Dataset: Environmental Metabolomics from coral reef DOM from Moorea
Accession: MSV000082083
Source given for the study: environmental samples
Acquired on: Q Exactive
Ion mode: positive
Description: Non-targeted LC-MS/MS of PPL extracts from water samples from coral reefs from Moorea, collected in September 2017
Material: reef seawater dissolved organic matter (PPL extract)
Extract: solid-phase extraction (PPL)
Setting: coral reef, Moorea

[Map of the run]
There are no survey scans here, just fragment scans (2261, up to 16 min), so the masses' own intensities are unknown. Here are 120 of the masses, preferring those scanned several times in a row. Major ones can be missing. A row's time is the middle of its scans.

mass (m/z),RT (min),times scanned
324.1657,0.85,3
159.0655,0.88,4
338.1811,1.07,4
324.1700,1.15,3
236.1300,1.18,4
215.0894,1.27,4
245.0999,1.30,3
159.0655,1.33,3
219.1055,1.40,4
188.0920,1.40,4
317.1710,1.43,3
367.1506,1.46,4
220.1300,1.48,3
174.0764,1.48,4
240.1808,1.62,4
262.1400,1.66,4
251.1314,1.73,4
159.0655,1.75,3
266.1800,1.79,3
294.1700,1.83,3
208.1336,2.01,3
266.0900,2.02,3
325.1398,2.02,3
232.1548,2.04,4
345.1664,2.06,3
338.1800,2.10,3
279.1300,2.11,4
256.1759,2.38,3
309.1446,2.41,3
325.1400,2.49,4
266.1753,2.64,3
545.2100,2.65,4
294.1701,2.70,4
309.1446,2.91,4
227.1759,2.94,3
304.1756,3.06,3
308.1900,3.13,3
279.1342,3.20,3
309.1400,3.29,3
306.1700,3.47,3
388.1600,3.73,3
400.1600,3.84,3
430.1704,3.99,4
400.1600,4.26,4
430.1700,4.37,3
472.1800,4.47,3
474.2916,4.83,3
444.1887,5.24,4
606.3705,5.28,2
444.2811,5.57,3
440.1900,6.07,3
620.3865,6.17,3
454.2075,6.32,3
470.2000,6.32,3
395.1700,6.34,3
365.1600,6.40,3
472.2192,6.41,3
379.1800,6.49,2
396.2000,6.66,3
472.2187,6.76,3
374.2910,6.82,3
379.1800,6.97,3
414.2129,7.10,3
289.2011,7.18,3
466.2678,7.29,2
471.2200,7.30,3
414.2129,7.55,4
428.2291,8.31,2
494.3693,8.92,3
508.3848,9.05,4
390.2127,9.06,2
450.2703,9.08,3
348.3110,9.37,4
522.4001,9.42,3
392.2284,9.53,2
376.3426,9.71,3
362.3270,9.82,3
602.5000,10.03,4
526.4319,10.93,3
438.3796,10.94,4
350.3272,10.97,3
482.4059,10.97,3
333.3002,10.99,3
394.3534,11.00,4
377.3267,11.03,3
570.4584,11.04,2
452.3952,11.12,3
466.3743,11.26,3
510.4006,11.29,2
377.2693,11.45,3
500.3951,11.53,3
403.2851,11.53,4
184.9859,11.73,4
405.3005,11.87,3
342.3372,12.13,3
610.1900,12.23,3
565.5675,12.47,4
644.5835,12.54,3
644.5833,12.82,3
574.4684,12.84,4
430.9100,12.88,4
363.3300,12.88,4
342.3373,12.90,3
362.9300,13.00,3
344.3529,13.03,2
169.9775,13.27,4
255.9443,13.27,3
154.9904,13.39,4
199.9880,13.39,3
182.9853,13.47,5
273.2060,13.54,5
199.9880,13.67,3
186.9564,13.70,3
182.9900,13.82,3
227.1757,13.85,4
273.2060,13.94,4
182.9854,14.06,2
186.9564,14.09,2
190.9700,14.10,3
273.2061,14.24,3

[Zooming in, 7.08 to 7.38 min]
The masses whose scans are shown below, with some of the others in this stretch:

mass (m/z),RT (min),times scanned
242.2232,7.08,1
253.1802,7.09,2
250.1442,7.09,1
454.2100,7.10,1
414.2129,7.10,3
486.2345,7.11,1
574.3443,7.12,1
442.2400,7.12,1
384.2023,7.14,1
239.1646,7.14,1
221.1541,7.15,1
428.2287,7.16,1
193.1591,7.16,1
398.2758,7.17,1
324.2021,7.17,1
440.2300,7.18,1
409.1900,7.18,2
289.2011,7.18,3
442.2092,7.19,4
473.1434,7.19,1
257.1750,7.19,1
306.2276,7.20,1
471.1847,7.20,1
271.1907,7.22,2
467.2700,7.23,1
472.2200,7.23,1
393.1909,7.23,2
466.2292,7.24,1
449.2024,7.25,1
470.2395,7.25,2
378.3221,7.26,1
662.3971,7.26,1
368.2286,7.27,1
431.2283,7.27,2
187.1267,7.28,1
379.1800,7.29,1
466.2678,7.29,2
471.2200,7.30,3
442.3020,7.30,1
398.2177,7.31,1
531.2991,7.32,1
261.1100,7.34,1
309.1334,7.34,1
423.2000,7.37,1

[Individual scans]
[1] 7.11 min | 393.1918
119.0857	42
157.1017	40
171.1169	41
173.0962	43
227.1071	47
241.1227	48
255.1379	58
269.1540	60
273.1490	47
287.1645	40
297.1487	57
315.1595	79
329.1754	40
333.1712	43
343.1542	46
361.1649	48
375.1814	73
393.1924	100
Ion formula C21H29O7+; adduct and structure open. Confidence 1.00.

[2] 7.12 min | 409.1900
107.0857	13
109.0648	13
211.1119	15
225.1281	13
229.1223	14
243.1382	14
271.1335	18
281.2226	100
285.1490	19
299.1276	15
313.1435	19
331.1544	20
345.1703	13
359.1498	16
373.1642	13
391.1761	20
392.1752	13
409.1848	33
Likely calcium adduct ion: CaC17H36NO5Cl+. This scan alone may not settle the call. Confidence 0.78.

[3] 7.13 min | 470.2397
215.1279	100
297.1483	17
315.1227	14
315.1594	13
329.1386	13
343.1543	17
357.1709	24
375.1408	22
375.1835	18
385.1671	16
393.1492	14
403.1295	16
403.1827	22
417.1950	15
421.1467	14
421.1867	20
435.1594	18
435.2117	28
Ion formula C23H36NO9+; adduct and structure open. Confidence 0.99.

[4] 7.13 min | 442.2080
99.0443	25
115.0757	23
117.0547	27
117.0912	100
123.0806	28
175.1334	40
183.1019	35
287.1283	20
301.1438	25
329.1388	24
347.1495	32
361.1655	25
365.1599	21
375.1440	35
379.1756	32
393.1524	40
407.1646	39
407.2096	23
Ion C21H32NO9+, likely [M+NH4]+ of C21H28O9; structure open. Confidence 0.94.

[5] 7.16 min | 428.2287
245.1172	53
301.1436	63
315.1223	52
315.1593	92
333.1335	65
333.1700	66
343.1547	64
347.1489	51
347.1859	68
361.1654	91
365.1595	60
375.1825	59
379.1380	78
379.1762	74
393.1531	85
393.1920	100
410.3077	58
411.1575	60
Ion C21H34NO8+, likely [M+NH4]+ of C21H30O8; structure open. Confidence 0.95.

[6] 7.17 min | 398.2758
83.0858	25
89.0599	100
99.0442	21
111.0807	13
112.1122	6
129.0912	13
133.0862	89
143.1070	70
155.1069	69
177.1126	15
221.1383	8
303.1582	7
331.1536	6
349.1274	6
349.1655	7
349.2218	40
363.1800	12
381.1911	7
Ion C18H40NO8+, likely [M+NH4]+ of C18H36O8; structure open. Confidence 0.99.

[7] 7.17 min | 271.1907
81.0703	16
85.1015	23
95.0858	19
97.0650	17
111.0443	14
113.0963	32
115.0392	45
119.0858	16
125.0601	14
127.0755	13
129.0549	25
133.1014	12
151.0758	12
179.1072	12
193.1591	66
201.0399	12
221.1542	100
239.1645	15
Ion C15H27O4+, likely [M+H]+ of C15H26O4; structure open. Confidence 0.85.

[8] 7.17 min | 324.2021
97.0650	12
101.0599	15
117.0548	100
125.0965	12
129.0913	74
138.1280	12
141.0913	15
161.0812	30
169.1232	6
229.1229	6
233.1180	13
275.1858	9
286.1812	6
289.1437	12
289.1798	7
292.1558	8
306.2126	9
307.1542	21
Ion C14H30NO7+, likely [M+NH4]+ of C14H26O7; structure open. Confidence 0.95.

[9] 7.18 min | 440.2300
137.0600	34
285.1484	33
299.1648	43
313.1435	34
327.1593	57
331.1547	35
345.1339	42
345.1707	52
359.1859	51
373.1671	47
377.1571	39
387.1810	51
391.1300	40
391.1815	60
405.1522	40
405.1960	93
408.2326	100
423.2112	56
Ion formula C22H34NO8+; adduct and structure open. This scan alone may not settle the call.

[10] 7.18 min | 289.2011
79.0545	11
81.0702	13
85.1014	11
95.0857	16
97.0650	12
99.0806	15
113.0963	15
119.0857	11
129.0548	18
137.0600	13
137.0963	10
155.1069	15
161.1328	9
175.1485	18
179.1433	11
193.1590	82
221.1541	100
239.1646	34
Ion C15H29O5+, likely [M+H]+ of C15H28O5; structure open. Confidence 1.00.

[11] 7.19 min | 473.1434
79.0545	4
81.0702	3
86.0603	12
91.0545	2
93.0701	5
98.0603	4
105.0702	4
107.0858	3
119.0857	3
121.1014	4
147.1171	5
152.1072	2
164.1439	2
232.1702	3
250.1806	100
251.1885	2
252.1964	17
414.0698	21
Neutral losses: C3H9N to 414.0698. Low-mass fragments fit 86.0603 C4H8NO+. Formula: undetermined. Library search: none.

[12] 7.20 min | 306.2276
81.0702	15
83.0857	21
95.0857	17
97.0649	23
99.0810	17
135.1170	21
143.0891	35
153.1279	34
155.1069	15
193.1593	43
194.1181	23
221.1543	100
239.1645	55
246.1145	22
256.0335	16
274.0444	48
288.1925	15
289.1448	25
Comes out with scan 10, and the two masses fit one molecule, C15H28O5, as [M+H]+ there and [M+NH4]+ here. The ion is then C15H32NO5+.

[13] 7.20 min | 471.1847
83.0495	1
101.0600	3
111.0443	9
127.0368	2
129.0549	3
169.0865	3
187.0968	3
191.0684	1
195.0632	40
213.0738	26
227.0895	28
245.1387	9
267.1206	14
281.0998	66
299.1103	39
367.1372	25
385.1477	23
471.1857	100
Ion C20H32NaO11+, likely [M+Na]+ of C20H32O11; structure open. Confidence 0.99.
Possible structures for C20H32O11 [M+Na]+ (probability):
CC(O)CC(=O)OC(C)CC(=O)OC(C)CC(=O)OC(C)CC(=O)OC(C)CC(=O)O: 0.48
none of these: 0.52

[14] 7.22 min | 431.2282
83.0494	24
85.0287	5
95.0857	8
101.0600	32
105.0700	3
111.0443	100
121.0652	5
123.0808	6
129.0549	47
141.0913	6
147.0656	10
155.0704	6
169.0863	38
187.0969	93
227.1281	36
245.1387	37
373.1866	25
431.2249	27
Ion C21H35O9+, likely [M+H]+ of C21H34O9; structure open. Confidence 0.84.

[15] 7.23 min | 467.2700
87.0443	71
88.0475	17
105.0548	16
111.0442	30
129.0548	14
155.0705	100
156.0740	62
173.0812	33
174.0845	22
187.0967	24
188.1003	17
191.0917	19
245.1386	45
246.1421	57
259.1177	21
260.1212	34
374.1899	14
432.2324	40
Neutral losses: H2O + NH3 to 432.2324. Low-mass fragments fit 155.0705 C8H11O3+, 129.0548 C6H9O3+, 111.0442 C6H7O2+, 105.0548 C4H9O3+, 87.0443 C4H7O2+. Formula: undetermined. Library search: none.

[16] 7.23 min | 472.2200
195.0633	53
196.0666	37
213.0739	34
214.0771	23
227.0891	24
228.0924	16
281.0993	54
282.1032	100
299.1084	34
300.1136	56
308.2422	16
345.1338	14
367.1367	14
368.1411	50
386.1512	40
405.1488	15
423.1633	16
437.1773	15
Tentative composition C22H34NO10+. This spectrum alone may not be enough to confirm it.

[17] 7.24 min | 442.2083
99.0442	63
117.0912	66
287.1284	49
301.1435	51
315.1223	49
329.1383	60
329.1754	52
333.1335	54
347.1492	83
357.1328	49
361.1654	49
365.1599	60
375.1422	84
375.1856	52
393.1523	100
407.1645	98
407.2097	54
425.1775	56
Ion C21H32NO9+, likely [M+NH4]+ of C21H28O9; structure open. Confidence 0.94.

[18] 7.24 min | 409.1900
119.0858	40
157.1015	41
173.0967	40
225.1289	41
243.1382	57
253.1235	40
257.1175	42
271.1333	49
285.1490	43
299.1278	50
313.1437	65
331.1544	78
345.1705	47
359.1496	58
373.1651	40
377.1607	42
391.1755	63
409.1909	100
Likely calcium adduct ion: CaC17H36NO5Cl+. Confidence 0.64.

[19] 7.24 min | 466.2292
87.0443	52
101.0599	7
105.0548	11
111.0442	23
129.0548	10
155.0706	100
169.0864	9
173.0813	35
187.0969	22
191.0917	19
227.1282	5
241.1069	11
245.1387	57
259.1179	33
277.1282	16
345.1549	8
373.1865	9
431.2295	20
Appears at about the same time as scan 13, and the two masses fit one molecule, C20H32O11, as [M+Na]+ there and [M+NH4]+ here. That would make the ion C20H36NO11+.
Possible structures for C20H32O11 [M+NH4]+ (probability):
CC(O)CC(=O)OC(C)CC(=O)OC(C)CC(=O)OC(C)CC(=O)OC(C)CC(=O)O: 0.34
none of these: 0.66

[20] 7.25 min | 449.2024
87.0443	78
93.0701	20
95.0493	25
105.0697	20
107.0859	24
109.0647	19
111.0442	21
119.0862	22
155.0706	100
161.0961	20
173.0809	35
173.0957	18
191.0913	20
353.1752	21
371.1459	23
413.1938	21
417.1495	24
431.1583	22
Comes out with scan 13, and together they fit one molecule, C20H32O11, as [M+Na]+ there and [M+H]+ here. The ion is then C20H33O11+.
Possible structures for C20H32O11 [M+H]+ (probability):
CC(O)CC(=O)OC(C)CC(=O)OC(C)CC(=O)OC(C)CC(=O)OC(C)CC(=O)O: 0.29
none of these: 0.71

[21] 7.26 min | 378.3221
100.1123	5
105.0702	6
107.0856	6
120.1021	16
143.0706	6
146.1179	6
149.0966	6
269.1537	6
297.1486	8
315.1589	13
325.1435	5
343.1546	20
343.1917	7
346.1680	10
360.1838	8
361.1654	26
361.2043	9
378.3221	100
Low-mass fragments fit 146.1179 C7H16NO2+, 143.0706 C7H11O3+, 120.1021 C5H14NO2+, 107.0856 C8H11+, 105.0702 C8H9+. Formula: undetermined. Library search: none.

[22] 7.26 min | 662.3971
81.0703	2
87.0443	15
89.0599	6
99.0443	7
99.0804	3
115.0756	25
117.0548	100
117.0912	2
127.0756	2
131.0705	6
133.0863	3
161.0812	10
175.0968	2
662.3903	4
Ion C29H60NO15+, likely [M+NH4]+ of C29H56O15; structure open. Confidence 0.98.
Possible structures for C29H56O15 [M+NH4]+ (probability):
C=COCCOCCOCCOCCOCCOCCOCCOCCOCCOCCOCCOCCOCC(=O)OC: 0.37
C=COCCOCCOCCOCCOCCOCCOCCOCCOCCOCCOCCOCCOCCC(=O)O: 0.12
none of these: 0.51

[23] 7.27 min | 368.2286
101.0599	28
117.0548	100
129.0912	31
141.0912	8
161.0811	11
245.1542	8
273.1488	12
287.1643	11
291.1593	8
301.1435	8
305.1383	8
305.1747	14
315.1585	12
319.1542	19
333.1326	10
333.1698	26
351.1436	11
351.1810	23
Ion C16H34NO8+, likely [M+NH4]+ of C16H30O8; structure open. Confidence 0.88.

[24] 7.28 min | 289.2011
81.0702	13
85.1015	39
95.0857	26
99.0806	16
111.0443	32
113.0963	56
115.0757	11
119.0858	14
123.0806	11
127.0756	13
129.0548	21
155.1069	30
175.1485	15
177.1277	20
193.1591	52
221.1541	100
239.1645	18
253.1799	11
Ion C15H29O5+, likely [M+H]+ of C15H28O5; structure open. Confidence 0.99.

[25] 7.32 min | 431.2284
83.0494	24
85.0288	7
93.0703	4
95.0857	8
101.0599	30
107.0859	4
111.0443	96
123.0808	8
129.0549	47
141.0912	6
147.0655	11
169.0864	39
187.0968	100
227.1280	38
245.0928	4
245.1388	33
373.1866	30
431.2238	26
Ion C21H35O9+, likely [M+H]+ of C21H34O9; structure open. Confidence 0.83.

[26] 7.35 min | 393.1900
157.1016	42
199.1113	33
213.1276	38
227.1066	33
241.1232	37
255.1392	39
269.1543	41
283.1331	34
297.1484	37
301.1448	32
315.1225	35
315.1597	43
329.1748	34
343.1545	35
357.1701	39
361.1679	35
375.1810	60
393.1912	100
Elutes with scan 5, and together they fit one molecule, C21H30O8, as [M+NH4]+ there and [M+H-H2O]+ here. The ion is then C21H29O7+.

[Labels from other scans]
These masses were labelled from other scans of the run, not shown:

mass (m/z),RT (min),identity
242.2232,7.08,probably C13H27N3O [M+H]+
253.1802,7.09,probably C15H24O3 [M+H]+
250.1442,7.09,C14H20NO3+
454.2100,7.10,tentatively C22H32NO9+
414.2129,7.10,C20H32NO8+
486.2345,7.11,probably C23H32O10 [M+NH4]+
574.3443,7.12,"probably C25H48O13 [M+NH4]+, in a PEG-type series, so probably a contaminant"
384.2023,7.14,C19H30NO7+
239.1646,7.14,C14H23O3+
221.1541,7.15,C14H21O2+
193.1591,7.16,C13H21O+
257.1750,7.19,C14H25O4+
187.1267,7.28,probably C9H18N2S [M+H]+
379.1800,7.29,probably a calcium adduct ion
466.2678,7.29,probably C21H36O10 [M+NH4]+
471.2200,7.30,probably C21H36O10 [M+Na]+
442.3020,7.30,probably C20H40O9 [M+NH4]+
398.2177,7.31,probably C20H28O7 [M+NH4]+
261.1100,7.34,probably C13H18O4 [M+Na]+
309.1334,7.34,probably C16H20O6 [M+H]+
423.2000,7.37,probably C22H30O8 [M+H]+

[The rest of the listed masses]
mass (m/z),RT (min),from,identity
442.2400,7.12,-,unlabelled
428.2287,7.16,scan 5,probably C21H30O8 [M+NH4]+
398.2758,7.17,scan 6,probably C18H36O8 [M+NH4]+
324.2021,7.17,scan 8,probably C14H26O7 [M+NH4]+
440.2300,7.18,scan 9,probably C22H34NO8+
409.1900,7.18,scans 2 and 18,probably a calcium adduct ion
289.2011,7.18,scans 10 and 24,probably C15H28O5 [M+H]+
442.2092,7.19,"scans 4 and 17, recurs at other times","probably C21H28O9 [M+NH4]+ (perhaps background, or a peak's tail)"
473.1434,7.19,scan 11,unlabelled
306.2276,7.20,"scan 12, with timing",probably [M+NH4]+ of the molecule that gives 289.2011 (C15H28O5)
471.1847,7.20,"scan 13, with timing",probably [M+Na]+ of the molecule that gives 466.2292 (C20H32O11)
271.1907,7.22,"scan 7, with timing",probably [M+H-H2O]+ of the molecule that gives 289.2011 (C15H28O5)
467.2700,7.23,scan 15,unlabelled
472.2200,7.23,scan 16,tentatively C22H34NO10+
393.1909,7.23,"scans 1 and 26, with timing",probably [M+H-H2O]+ of the molecule that gives 428.2287 (C21H30O8)
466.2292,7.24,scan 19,probably C20H32O11 [M+NH4]+
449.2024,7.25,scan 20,tentatively C20H33O11+
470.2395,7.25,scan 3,C23H36NO9+
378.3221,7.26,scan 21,unlabelled
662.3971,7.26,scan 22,probably C29H56O15 [M+NH4]+
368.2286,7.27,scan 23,probably C16H30O8 [M+NH4]+
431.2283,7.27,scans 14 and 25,probably C21H34O9 [M+H]+
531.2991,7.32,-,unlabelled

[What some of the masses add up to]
- At 7.16 min, 2 masses probably come from one molecule, C21H30O8: 428.2287 [M+NH4]+ and 393.1909 [M+H-H2O]+.
- At 7.18 min, 3 masses probably come from one molecule, C15H28O5: 289.2011 [M+H]+, 306.2276 [M+NH4]+ and 271.1907 [M+H-H2O]+.
- At 7.24 min, 2 masses probably come from one molecule, C20H32O11: 466.2292 [M+NH4]+ and 471.1847 [M+Na]+.